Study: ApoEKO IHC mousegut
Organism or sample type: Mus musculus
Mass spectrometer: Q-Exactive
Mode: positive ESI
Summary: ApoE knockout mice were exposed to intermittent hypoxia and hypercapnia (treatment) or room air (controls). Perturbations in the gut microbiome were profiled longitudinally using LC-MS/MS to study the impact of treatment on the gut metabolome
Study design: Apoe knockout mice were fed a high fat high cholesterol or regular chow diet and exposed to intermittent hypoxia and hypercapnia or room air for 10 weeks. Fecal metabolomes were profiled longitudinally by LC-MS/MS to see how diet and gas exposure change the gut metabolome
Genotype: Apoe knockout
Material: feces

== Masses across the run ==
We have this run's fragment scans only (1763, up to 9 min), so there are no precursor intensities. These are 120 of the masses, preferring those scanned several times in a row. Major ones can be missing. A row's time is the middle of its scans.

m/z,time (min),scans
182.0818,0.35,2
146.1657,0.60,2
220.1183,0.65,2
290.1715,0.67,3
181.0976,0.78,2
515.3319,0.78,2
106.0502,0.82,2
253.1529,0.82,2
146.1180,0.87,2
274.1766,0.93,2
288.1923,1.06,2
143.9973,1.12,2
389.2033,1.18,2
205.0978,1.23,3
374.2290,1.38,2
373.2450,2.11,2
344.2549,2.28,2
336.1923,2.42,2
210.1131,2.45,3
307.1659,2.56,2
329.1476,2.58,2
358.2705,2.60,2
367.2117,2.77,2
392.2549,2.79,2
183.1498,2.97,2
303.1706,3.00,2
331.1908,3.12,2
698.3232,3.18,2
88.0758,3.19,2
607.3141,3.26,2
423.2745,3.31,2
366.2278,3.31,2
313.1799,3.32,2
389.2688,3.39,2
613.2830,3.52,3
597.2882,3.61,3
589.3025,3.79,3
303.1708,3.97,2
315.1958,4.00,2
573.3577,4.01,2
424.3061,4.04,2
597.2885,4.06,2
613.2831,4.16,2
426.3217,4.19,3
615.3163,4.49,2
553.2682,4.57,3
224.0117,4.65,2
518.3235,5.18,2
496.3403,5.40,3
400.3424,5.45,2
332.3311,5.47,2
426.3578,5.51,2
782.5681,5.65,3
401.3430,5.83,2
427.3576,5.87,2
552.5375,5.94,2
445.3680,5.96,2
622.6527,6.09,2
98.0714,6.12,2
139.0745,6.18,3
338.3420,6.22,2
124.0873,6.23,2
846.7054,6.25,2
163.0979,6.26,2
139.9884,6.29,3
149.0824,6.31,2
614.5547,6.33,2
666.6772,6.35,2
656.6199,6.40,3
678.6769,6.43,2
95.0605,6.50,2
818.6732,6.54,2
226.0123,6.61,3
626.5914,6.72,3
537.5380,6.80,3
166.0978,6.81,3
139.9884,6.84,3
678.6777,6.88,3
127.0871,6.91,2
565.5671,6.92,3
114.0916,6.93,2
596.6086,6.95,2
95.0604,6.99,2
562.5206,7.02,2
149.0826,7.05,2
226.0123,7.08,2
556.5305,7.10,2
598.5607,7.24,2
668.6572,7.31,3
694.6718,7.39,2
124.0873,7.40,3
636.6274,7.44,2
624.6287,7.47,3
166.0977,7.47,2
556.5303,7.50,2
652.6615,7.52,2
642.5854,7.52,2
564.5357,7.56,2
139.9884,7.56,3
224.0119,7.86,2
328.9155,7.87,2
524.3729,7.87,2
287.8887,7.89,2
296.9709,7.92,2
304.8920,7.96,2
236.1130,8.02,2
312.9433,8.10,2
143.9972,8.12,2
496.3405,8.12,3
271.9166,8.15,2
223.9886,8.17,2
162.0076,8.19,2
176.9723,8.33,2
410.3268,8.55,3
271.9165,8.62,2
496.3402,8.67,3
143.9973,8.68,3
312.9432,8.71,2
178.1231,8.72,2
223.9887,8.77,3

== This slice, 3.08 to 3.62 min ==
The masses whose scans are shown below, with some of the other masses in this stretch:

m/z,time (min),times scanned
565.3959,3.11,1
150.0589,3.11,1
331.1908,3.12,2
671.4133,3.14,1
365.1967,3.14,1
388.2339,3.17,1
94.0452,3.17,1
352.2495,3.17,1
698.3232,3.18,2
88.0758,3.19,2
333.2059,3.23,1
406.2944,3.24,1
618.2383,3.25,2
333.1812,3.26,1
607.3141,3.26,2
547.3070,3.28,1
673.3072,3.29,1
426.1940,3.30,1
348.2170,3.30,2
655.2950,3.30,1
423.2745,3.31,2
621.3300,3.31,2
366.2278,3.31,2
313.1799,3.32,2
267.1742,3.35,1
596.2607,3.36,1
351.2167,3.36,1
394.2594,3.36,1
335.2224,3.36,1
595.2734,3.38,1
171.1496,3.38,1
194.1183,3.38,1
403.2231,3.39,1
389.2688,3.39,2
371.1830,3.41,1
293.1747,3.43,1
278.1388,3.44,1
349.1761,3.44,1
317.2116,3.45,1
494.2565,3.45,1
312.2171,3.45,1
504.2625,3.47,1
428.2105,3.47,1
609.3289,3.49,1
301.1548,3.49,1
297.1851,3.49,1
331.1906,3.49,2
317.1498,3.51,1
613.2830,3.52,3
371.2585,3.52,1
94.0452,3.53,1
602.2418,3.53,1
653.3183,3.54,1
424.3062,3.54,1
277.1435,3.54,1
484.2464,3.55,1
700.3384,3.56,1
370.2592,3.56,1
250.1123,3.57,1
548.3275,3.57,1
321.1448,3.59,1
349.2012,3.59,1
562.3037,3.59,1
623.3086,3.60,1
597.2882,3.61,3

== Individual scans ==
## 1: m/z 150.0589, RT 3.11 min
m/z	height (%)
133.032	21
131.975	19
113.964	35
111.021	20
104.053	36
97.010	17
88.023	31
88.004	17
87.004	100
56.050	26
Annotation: The ion is C5H12NO2S+. Much of the strong signal is not assigned to this ion.

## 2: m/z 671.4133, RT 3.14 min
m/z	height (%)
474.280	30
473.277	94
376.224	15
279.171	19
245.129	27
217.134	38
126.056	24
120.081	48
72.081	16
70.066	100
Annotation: Tentatively CC(C)CC(NC(=O)C(Cc1ccccc1)NC(=O)C1CCCN1C(=O)C1CCCN1C(=O)C(NC(=O)C(N)C(C)C)C(C)C)C(=O)O or a related isomer (C35H54N6O7, [M+H]+). Class: Polypeptides.
Peak assignments: 70.066: C4H8N+; 72.081: C4H10N+; 120.081: C8H10N+; 126.056: C6H8NO2+; 217.134: C13H17N2O+; 245.129: C14H17N2O2+; 279.171: C15H23N2O3+; 376.224: C20H30N3O4+; 473.277: C25H37N4O5+ (loss of C10H18N2O2)

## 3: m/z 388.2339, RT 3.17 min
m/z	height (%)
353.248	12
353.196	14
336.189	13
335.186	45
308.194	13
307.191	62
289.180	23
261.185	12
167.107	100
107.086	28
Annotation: C19H34NO7+; most likely C19H30O7 as [M+NH4]+. No structure assigned.
Peak assignments: 107.086: C8H11+; 167.107: C10H15O2+; 261.185: C17H25O2+; 289.180: C18H25O3+; 307.191: C18H27O4+; 335.186: C19H27O5+ (loss of 2 H2O + NH3); 353.196: C19H29O6+ (loss of H2O + NH3)

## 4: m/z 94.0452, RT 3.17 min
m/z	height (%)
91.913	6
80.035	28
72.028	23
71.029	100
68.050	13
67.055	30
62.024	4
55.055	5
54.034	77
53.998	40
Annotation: No formula scored well. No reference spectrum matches.

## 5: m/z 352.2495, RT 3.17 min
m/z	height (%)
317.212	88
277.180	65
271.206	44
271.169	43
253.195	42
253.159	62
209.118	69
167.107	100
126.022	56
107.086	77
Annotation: The ion is C20H34NO4+.
Peak assignments: 107.086: C8H11+; 167.107: C10H15O2+ (loss of C10H19NO2); 209.118: C12H17O3+ (loss of C8H17NO); 253.159: C18H21O+; 253.195: C19H25+; 271.169: C18H23O2+; 271.206: C19H27O+; 277.180: C17H25O3+ (loss of C3H9NO); 317.212: C20H29O3+ (loss of H2O + NH3)

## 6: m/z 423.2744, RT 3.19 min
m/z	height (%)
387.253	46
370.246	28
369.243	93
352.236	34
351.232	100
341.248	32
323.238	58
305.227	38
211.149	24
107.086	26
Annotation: The ion is best explained as C24H39O6+.
Peak assignments: 107.086: C8H11+; 211.149: C16H19+; 305.227: C23H29+; 323.238: C23H31O+; 341.248: C23H33O2+; 351.232: C24H31O2+; 369.243: C24H33O3+ (loss of 3 H2O); 387.253: C24H35O4+ (loss of 2 H2O)

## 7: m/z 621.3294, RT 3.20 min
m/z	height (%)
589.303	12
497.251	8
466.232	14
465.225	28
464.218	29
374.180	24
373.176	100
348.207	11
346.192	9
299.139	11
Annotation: Ion formula probably C34H45N4O7+.
Peak assignments: 299.139: C17H19N2O3+; 346.192: C22H24N3O+; 348.207: C22H26N3O+; 373.176: C20H25N2O5+; 464.218: C26H30N3O5+ (loss of C8H15NO2); 465.225: C26H31N3O5+•; 589.303: C33H41N4O6+ (loss of CH4O)

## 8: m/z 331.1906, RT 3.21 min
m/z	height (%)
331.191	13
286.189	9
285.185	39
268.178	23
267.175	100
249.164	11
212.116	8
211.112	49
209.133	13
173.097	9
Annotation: The ion is C20H27O4+. Class: Prenol lipids.
Peak assignments: 173.097: C12H13O+ (loss of C8H14O3); 209.133: C16H17+ (loss of C4H10O4); 211.112: C15H15O+ (loss of C5H12O3); 249.164: C19H21+; 267.175: C19H23O+ (loss of CH2O2 + H2O); 285.185: C19H25O2+ (loss of CH2O2); 331.191: C20H27O4+ precursor

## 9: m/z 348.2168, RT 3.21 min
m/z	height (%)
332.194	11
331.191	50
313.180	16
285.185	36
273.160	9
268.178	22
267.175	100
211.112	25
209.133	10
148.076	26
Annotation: The ion is C20H30NO4+.
Peak assignments: 267.175: C19H23O+; 285.185: C19H25O2+ (loss of CH5NO2); 313.180: C20H25O3+ (loss of H2O + NH3); 331.191: C20H27O4+ (loss of NH3)

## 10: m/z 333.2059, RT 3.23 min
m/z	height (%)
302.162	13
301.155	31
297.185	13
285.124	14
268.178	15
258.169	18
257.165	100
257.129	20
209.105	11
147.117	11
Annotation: C20H29O4+; most likely C20H28O4 as [M+H]+. No structure assigned. Much of the strong signal is not assigned to this ion.

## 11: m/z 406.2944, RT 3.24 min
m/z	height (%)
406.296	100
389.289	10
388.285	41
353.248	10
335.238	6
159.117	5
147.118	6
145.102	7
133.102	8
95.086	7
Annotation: Ion formula probably C24H40NO4+.
Peak assignments: 95.086: C7H11+; 133.102: C10H13+; 145.102: C11H13+; 147.118: C11H15+; 159.117: C12H15+; 335.238: C24H31O+; 353.248: C24H33O2+ (loss of 2 H2O + NH3); 388.285: C24H38NO3+ (loss of H2O); 406.296: C24H40NO4+ precursor

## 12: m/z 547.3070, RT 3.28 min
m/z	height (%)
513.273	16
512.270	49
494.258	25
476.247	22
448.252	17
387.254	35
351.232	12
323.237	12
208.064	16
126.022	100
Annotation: Precursor loses H2O + NH3 to 512.270. No formula scored well. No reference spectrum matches. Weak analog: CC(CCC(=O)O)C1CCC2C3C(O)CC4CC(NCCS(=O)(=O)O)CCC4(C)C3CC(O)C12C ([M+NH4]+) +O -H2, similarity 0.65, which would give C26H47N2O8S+.

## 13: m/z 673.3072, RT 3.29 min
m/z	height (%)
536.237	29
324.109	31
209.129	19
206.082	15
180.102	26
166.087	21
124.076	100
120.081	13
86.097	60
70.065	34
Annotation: Ion formula probably C28H53N2O12S2+. This ion alone may not settle the call.
Peak assignments: 70.065: C4H8N+; 86.097: C5H12N+; 120.081: C8H10N+; 124.076: C7H10NO+; 166.087: C9H12NO2+; 180.102: C10H14NO2+; 206.082: C11H12NO3+; 209.129: C11H17N2O2+; 536.237: C24H42NO8S2+ (loss of C4H11NO4)

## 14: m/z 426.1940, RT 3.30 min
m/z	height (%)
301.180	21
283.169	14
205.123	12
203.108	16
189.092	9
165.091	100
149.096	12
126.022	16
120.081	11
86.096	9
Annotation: C21H32NO6S+; most likely C21H31NO6S as [M+H]+. No structure assigned.
Peak assignments: 86.096: C5H12N+; 120.081: C8H10N+; 126.022: C2H8NO3S+; 149.096: C10H13O+; 165.091: C10H13O2+; 189.092: C12H13O2+; 203.108: C13H15O2+; 205.123: C13H17O2+; 283.169: C19H23O2+; 301.180: C19H25O3+ (loss of C2H7NO3S)

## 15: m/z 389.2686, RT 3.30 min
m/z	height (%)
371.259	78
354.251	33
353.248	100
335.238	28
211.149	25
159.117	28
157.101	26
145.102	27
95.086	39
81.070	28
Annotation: The ion is C24H37O4+. Class: Steroids and steroid derivatives.
Peak assignments: 81.070: C6H9+; 95.086: C7H11+; 145.102: C11H13+; 157.101: C12H13+; 159.117: C12H15+; 211.149: C16H19+ (loss of C8H18O4); 335.238: C24H31O+ (loss of 3 H2O); 353.248: C24H33O2+ (loss of 2 H2O); 371.259: C24H35O3+ (loss of H2O)

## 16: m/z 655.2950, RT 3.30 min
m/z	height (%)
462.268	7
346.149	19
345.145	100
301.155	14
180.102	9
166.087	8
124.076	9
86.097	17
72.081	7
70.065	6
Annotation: Ion formula probably C28H51N2O11S2+. A better scan would help confirm this.
Peak assignments: 70.065: C4H8N+; 72.081: C4H10N+; 86.097: C5H12N+; 124.076: C7H10NO+; 166.087: C9H12NO2+; 180.102: C10H14NO2+; 301.155: C17H21N2O3+; 462.268: C26H40NO4S+

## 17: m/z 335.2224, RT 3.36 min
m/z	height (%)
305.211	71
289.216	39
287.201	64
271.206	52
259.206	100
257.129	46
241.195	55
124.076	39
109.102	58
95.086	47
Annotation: The ion is C20H31O4+.
Peak assignments: 95.086: C7H11+; 109.102: C8H13+; 241.195: C18H25+ (loss of C2H6O4); 259.206: C18H27O+ (loss of C2H4O3); 271.206: C19H27O+ (loss of CH2O2 + H2O); 287.201: C19H27O2+ (loss of CH4O2); 289.216: C19H29O2+ (loss of CH2O2); 305.211: C19H29O3+ (loss of CH2O)

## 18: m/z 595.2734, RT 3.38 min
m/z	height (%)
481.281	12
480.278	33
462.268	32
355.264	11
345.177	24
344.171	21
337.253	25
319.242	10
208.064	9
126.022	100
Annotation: Ion formula probably C26H47N2O9S2+. This ion alone may not settle the call.
Peak assignments: 126.022: C2H8NO3S+; 208.064: C7H14NO4S+; 355.264: C24H35O2+

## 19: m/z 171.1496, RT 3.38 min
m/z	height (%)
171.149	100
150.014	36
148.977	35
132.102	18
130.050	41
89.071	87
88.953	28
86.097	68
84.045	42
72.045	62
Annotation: C9H19N2O+; most likely C9H18N2O as [M+H]+. No structure assigned.
Peak assignments: 72.045: C3H6NO+ (loss of C6H13N); 84.045: C4H6NO+ (loss of C5H13N); 86.097: C5H12N+ (loss of C4H7NO); 89.071: C3H9N2O+ (loss of C6H10); 171.149: C9H19N2O+ precursor

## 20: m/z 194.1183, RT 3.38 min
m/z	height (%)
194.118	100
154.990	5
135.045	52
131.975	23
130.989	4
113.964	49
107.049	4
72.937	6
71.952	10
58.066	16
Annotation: C11H16NO2+; most likely C11H15NO2 as [M+H]+. No structure assigned.

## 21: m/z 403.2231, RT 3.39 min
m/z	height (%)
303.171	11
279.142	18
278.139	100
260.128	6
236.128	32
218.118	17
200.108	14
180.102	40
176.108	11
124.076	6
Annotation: C22H31N2O5+; most likely C22H30N2O5 as [M+H]+. No structure assigned. This ion alone may not settle the call.
Peak assignments: 124.076: C7H10NO+; 176.108: C11H14NO+; 180.102: C10H14NO2+; 200.108: C13H14NO+; 218.118: C13H16NO2+ (loss of C9H15NO3); 236.128: C13H18NO3+ (loss of C9H13NO2); 260.128: C15H18NO3+ (loss of C7H13NO2); 278.139: C15H20NO4+ (loss of C7H11NO); 303.171: C17H23N2O3+ (loss of C5H8O2)

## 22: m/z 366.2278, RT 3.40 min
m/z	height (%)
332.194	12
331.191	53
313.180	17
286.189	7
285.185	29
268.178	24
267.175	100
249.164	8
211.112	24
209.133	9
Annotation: C20H32NO5+; most likely C20H28O5 as [M+NH4]+. No structure assigned. Class: Prenol lipids.
Peak assignments: 249.164: C19H21+; 267.175: C19H23O+; 285.185: C19H25O2+; 313.180: C20H25O3+ (loss of 2 H2O + NH3); 331.191: C20H27O4+ (loss of H2O + NH3)

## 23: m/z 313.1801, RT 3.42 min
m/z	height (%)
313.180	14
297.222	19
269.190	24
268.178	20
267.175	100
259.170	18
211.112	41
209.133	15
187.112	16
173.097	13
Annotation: Appears at about the same time as scan 22, and the two masses fit one molecule, C20H28O5, as [M+NH4]+ there and [M+H-2H2O]+ here. That would make the ion C20H25O3+.
Peak assignments: 173.097: C12H13O+ (loss of C8H12O2); 187.112: C13H15O+ (loss of C7H10O2); 209.133: C16H17+ (loss of C4H8O3); 211.112: C15H15O+ (loss of C5H10O2); 259.170: C17H23O2+ (loss of C3H2O); 267.175: C19H23O+ (loss of CH2O2); 269.190: C19H25O+ (loss of CO2); 313.180: C20H25O3+ precursor

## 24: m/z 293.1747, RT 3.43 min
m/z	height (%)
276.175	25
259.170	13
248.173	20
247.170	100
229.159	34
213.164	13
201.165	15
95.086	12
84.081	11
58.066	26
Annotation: Precursor loses CH2O2 to 247.170, CH2O2 + H2O to 229.159. Fragments with one fitting formula: 95.086 C7H11+, 84.081 C5H10N+, 58.066 C3H8N+. No formula scored well. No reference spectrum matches.

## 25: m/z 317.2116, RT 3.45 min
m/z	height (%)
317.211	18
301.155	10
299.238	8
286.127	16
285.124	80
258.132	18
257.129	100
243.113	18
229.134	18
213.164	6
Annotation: The ion is C20H29O3+. A better scan would help confirm this. Much of the strong signal is not assigned to this ion.

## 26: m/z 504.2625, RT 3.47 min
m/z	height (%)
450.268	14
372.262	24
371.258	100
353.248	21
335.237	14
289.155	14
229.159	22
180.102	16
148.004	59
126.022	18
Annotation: The ion is C24H42NO8S+.

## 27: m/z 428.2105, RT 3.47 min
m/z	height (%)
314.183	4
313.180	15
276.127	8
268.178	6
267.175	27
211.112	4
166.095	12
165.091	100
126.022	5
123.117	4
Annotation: The ion is C21H34NO6S+.
Peak assignments: 123.117: C9H15+; 126.022: C2H8NO3S+; 165.091: C10H13O2+; 211.112: C15H15O+; 267.175: C19H23O+; 276.127: C12H22NO4S+ (loss of C9H12O2); 313.180: C20H25O3+

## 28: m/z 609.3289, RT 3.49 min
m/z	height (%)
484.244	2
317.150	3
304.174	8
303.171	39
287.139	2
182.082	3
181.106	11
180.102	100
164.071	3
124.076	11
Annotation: Ion formula probably C33H45N4O7+. Class: Tetrapyrroles and derivatives.
Peak assignments: 124.076: C7H10NO+; 180.102: C10H14NO2+; 303.171: C17H23N2O3+

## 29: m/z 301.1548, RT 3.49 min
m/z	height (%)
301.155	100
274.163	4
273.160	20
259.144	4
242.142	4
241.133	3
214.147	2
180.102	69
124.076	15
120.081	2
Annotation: The ion is C17H21N2O3+. Possibly formed in the source.
Peak assignments: 124.076: C7H10NO+ (loss of C10H11NO2); 180.102: C10H14NO2+ (loss of C7H7NO); 259.144: C15H19N2O2+ (loss of C2H2O); 273.160: C16H21N2O2+ (loss of CO); 301.155: C17H21N2O3+ precursor

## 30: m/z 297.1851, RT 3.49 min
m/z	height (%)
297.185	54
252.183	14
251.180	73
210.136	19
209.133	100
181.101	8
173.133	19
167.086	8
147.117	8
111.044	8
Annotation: C20H25O2+; most likely C20H24O2 as [M+H]+. No structure assigned.
Peak assignments: 111.044: C6H7O2+ (loss of C14H18); 147.117: C11H15+ (loss of C9H10O2); 167.086: C13H11+ (loss of C7H14O2); 173.133: C13H17+ (loss of C7H8O2); 181.101: C14H13+ (loss of C6H12O2); 209.133: C16H17+ (loss of C4H8O2); 251.180: C19H23+ (loss of CH2O2); 297.185: C20H25O2+ precursor
Possible structures for C20H24O2 [M+H]+ (probability): CC(C)c1ccc2c(c1)CCC1C3=C(CCC21C)C(=O)OC3 (0.44); something else (0.56)

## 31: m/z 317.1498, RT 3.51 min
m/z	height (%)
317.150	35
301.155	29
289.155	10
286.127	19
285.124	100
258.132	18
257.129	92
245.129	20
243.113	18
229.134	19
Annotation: The ion is C17H21N2O4+.
Peak assignments: 229.134: C14H17N2O+ (loss of C3H4O3); 243.113: C14H15N2O2+ (loss of C3H6O2); 245.129: C14H17N2O2+ (loss of C3H4O2); 257.129: C15H17N2O2+ (loss of C2H4O2); 285.124: C16H17N2O3+ (loss of CH4O); 289.155: C16H21N2O3+ (loss of CO); 317.150: C17H21N2O4+ precursor

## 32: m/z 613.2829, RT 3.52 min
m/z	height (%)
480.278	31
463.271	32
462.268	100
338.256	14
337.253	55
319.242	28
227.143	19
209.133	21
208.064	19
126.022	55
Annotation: The ion is C26H49N2O10S2+. Class: Steroids and steroid derivatives.
Peak assignments: 126.022: C2H8NO3S+; 208.064: C7H14NO4S+; 227.143: C16H19O+

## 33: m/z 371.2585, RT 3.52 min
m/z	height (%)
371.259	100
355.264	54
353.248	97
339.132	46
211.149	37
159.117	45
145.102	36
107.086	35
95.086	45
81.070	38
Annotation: The ion is C24H35O3+. Class: Steroids and steroid derivatives. Possibly formed in the source.
Peak assignments: 81.070: C6H9+; 95.086: C7H11+; 107.086: C8H11+; 145.102: C11H13+; 159.117: C12H15+; 211.149: C16H19+ (loss of C8H16O3); 353.248: C24H33O2+ (loss of H2O); 371.259: C24H35O3+ precursor

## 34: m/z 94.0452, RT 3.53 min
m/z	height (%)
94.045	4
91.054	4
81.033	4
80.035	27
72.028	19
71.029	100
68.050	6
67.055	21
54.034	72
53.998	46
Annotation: No formula scored well. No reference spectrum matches.

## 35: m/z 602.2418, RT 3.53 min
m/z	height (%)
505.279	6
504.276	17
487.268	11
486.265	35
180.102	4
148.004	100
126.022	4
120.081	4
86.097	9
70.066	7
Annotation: taurodeoxycholic acid 3-sulfate, CC(CCC(=O)NCCS(=O)(=O)O)C1CCC2C3CCC4CC(OS(=O)(=O)O)CCC4(C)C3CC(O)C12C or a close isomer (C26H45NO9S2, [M+Na]+). Class: Steroids and steroid derivatives.
Peak assignments: 70.066: C4H8N+; 86.097: C5H12N+; 120.081: C8H10N+; 148.004: C2H7NNaO3S+; 486.265: C25H42O7S+•; 504.276: C26H43NNaO5S+ (loss of H2O4S)
Possible structures for C26H45NO9S2 [M+Na]+ (probability): taurodeoxycholic acid 3-sulfate, CC(CCC(=O)NCCS(=O)(=O)O)C1CCC2C3CCC4CC(OS(=O)(=O)O)CCC4(C)C3CC(O)C12C (0.34); Taurochenodeoxycholic acid 3-sulfate, CC(CCC(=O)NCCS(=O)(=O)O)C1CCC2C3C(O)CC4CC(OS(=O)(=O)O)CCC4(C)C3CCC12C (0.08); Taurochenodeoxycholic acid 7-sulfate, CC(CCC(=O)NCCS(=O)(=O)O)C1CCC2C3C(OS(=O)(=O)O)CC4CC(O)CCC4(C)C3CCC12C (0.05); something else (0.53)

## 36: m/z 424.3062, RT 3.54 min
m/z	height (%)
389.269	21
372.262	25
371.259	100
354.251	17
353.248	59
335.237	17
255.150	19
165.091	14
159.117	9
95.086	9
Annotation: [M+NH4]+ of C24H38O5; probably 3-alpha-7-beta-12-keto, CC(CCC(=O)O)C1CCC2C3C(O)CC4CC(O)CCC4(C)C3CC(=O)C12C or a near isomer. Class: Steroids and steroid derivatives.
Peak assignments: 95.086: C7H11+; 159.117: C12H15+; 165.091: C10H13O2+; 335.237: C24H31O+; 353.248: C24H33O2+; 371.259: C24H35O3+ (loss of 2 H2O + NH3); 389.269: C24H37O4+ (loss of H2O + NH3)
Possible structures for C24H38O5 [M+NH4]+ (probability): 3-alpha-7-beta-12-keto, CC(CCC(=O)O)C1CCC2C3C(O)CC4CC(O)CCC4(C)C3CC(=O)C12C (0.46); CC(CCC(=O)O)C1CCC2C3C(=O)C(O)C4CC(O)CCC4(C)C3CCC12C (0.05); 3alpha,12beta-Dihydroxy-11-oxo-5beta-cholan-24-oic Acid, CC(CCC(=O)O)C1CCC2C3CCC4CC(O)CCC4(C)C3C(=O)C(O)C12C (0.04); CC(CCC(=O)O)C1CCC2C3OC(=O)CC4CC(O)CCC4(C)C3CCC12C (0.03); CC(CCC(=O)O)C1CC(=O)C2C3CCC4CC(O)CCC4(C)C3CC(O)C12C (0.03); something else (0.39)

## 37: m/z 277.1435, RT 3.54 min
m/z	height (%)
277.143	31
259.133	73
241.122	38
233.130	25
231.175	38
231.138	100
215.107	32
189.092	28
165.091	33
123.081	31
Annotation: The ion is C16H21O4+.
Peak assignments: 123.081: C8H11O+ (loss of C8H10O3); 165.091: C10H13O2+ (loss of C6H8O2); 189.092: C12H13O2+ (loss of C4H8O2); 215.107: C14H15O2+ (loss of C2H6O2); 231.138: C15H19O2+ (loss of CH2O2); 241.122: C16H17O2+ (loss of 2 H2O); 259.133: C16H19O3+ (loss of H2O); 277.143: C16H21O4+ precursor
Possible structures (probability): CC1=C(C)C(=O)C(CCC2(C)CCC(=O)O2)=C(C)C1=O as [M+H]+ (0.17); Tocopheronic acid, CC1=C(C)C(=O)C(CCC(C)(O)CCC(=O)O)=C(C)C1=O as [M+H-H2O]+ (0.11); CC(=CCC1=C(C)C(=O)C(C)=C(C)C1=O)CCC(=O)O as [M+H]+ (0.09); something else (0.63)

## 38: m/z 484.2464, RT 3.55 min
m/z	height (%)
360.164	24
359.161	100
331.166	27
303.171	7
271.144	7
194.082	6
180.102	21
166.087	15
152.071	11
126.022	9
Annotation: C26H34N3O6+; most likely C26H33N3O6 as [M+H]+. No structure assigned. Class: Tetrapyrroles and derivatives.
Peak assignments: 152.071: C8H10NO2+; 166.087: C9H12NO2+; 180.102: C10H14NO2+; 194.082: C10H12NO3+; 271.144: C16H19N2O2+; 303.171: C17H23N2O3+ (loss of C9H11NO3); 331.166: C18H23N2O4+ (loss of C8H11NO2); 359.161: C19H23N2O5+ (loss of C7H11NO)

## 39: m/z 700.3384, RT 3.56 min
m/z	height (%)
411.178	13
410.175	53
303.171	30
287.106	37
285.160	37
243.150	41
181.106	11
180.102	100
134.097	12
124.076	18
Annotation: C35H50N5O8S+; most likely C35H49N5O8S as [M+H]+. No structure assigned. Class: Tetrapyrroles and derivatives.
Peak assignments: 124.076: C7H10NO+; 134.097: C9H12N+; 180.102: C10H14NO2+; 243.150: C15H19N2O+; 303.171: C17H23N2O3+; 410.175: C19H28N3O5S+
Possible structures for C35H49N5O8S [M+H]+ (probability): CCC1=C(C)C(Cc2[nH]c(Cc3[nH]c(CC4NC(=O)C(C)=C4CC)c(C)c3CCC(=O)O)c(CCC(=O)NCCS(=O)(=O)O)c2C)NC1=O (in silico) (0.06); CCC1=C(C)C(Cc2[nH]c(Cc3[nH]c(CC4NC(=O)C(C)=C4CC)c(C)c3CCC(=O)NCCS(=O)(=O)O)c(CCC(=O)O)c2C)NC1=O (in silico) (0.05); something else (0.89)

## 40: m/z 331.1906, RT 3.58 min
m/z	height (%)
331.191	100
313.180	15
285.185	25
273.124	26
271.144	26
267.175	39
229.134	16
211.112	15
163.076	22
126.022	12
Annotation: The ion is C20H27O4+.
Peak assignments: 163.076: C10H11O2+ (loss of C10H16O2); 211.112: C15H15O+ (loss of C5H12O3); 267.175: C19H23O+ (loss of CH2O2 + H2O); 285.185: C19H25O2+ (loss of CH2O2); 313.180: C20H25O3+ (loss of H2O); 331.191: C20H27O4+ precursor
Possible structures for C20H26O4 [M+H]+ (probability): CC1=C2C=C3CCC4C(C)(C)C(O)C(=O)CC4(C)C3CC2OC1=O (0.10); something else (0.90)

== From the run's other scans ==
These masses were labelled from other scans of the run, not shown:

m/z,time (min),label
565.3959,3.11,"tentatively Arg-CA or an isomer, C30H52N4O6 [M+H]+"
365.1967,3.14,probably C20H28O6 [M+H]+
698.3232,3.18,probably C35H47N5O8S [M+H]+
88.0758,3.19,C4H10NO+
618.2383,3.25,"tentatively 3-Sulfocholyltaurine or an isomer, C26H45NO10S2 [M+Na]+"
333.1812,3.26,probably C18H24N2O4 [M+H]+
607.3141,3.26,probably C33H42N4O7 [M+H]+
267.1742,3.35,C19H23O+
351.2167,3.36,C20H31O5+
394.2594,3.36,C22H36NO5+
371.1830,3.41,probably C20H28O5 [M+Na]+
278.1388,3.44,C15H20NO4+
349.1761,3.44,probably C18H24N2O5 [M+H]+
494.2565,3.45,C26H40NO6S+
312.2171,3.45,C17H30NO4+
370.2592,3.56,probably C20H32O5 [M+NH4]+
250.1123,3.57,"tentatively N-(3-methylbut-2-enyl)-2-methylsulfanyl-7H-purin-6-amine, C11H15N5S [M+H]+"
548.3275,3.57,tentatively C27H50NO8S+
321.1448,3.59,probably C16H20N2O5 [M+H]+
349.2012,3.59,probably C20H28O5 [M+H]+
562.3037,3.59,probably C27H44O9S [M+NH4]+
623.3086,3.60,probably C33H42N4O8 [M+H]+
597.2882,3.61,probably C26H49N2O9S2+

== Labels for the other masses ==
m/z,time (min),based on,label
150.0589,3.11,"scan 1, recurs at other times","probably C5H12NO2S+ (the spectrum may be mixed) (perhaps background, or a peak's tail)"
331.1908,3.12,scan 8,C20H27O4+
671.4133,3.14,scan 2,"tentatively CC(C)CC(NC(=O)C(Cc1ccccc1)NC(=O)C1CCCN1C(=O)C1CCCN1C(=O)C(NC(=O)C(N)C(C)C)C(C)C)C(=O)O or an isomer, C35H54N6O7 [M+H]+"
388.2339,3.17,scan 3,probably C19H30O7 [M+NH4]+
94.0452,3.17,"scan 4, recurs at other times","unknown (perhaps background, or a peak's tail)"
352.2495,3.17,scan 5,C20H34NO4+
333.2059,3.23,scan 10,probably C20H28O4 [M+H]+ (the spectrum may be mixed)
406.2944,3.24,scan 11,tentatively C24H40NO4+
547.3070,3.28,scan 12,unknown
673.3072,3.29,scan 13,tentatively C28H53N2O12S2+
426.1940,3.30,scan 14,probably C21H31NO6S [M+H]+
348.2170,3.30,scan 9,C20H30NO4+
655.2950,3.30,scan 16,tentatively C28H51N2O11S2+
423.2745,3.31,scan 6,C24H39O6+
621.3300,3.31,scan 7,tentatively C34H45N4O7+
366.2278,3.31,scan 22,probably C20H28O5 [M+NH4]+
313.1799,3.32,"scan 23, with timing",probably [M+H-2H2O]+ of the molecule that gives 366.2278 (C20H28O5)
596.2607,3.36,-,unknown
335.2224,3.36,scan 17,C20H31O4+
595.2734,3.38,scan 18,tentatively C26H47N2O9S2+
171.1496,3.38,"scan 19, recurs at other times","probably C9H18N2O [M+H]+ (perhaps background, or a peak's tail)"
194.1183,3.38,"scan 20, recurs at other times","probably C11H15NO2 [M+H]+ (perhaps background, or a peak's tail)"
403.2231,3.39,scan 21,probably C22H30N2O5 [M+H]+
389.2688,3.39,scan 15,C24H37O4+
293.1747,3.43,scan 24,unknown
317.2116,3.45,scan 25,probably C20H29O3+ (the spectrum may be mixed)
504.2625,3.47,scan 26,probably C24H42NO8S+
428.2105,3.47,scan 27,C21H34NO6S+
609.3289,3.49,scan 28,tentatively C33H45N4O7+
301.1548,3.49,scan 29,C17H21N2O3+
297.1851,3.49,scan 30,probably C20H24O2 [M+H]+
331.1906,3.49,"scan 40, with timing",probably [M+H-H2O]+ of the molecule that gives 371.1830 (C20H28O5)
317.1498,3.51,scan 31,C17H21N2O4+
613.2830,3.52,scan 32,C26H49N2O10S2+
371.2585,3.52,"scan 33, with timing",probably [M+H-2H2O]+ of the molecule that gives 424.3062 (likely 3-alpha-7-beta-12-keto or an isomer)
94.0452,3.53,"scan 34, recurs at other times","unknown (perhaps background, or a peak's tail)"
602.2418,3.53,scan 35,"taurodeoxycholic acid 3-sulfate or an isomer, C26H45NO9S2 [M+Na]+"
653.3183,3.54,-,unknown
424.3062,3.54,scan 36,"likely 3-alpha-7-beta-12-keto or an isomer, C24H38O5 [M+NH4]+"
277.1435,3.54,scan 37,C16H21O4+
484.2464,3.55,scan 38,probably C26H33N3O6 [M+H]+
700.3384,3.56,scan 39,probably C35H49N5O8S [M+H]+

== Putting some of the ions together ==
- At 3.31 min, 2 masses probably come from one molecule, C20H28O5: 366.2278 [M+NH4]+ and 313.1799 [M+H-2H2O]+.
- At 3.41 min, 2 masses probably come from one molecule, C20H28O5: 371.1830 [M+Na]+ and 331.1906 [M+H-H2O]+.
- At 3.54 min, 2 masses probably come from one molecule, likely 3-alpha-7-beta-12-keto or an isomer (C24H38O5): 424.3062 [M+NH4]+ and 371.2585 [M+H-2H2O]+.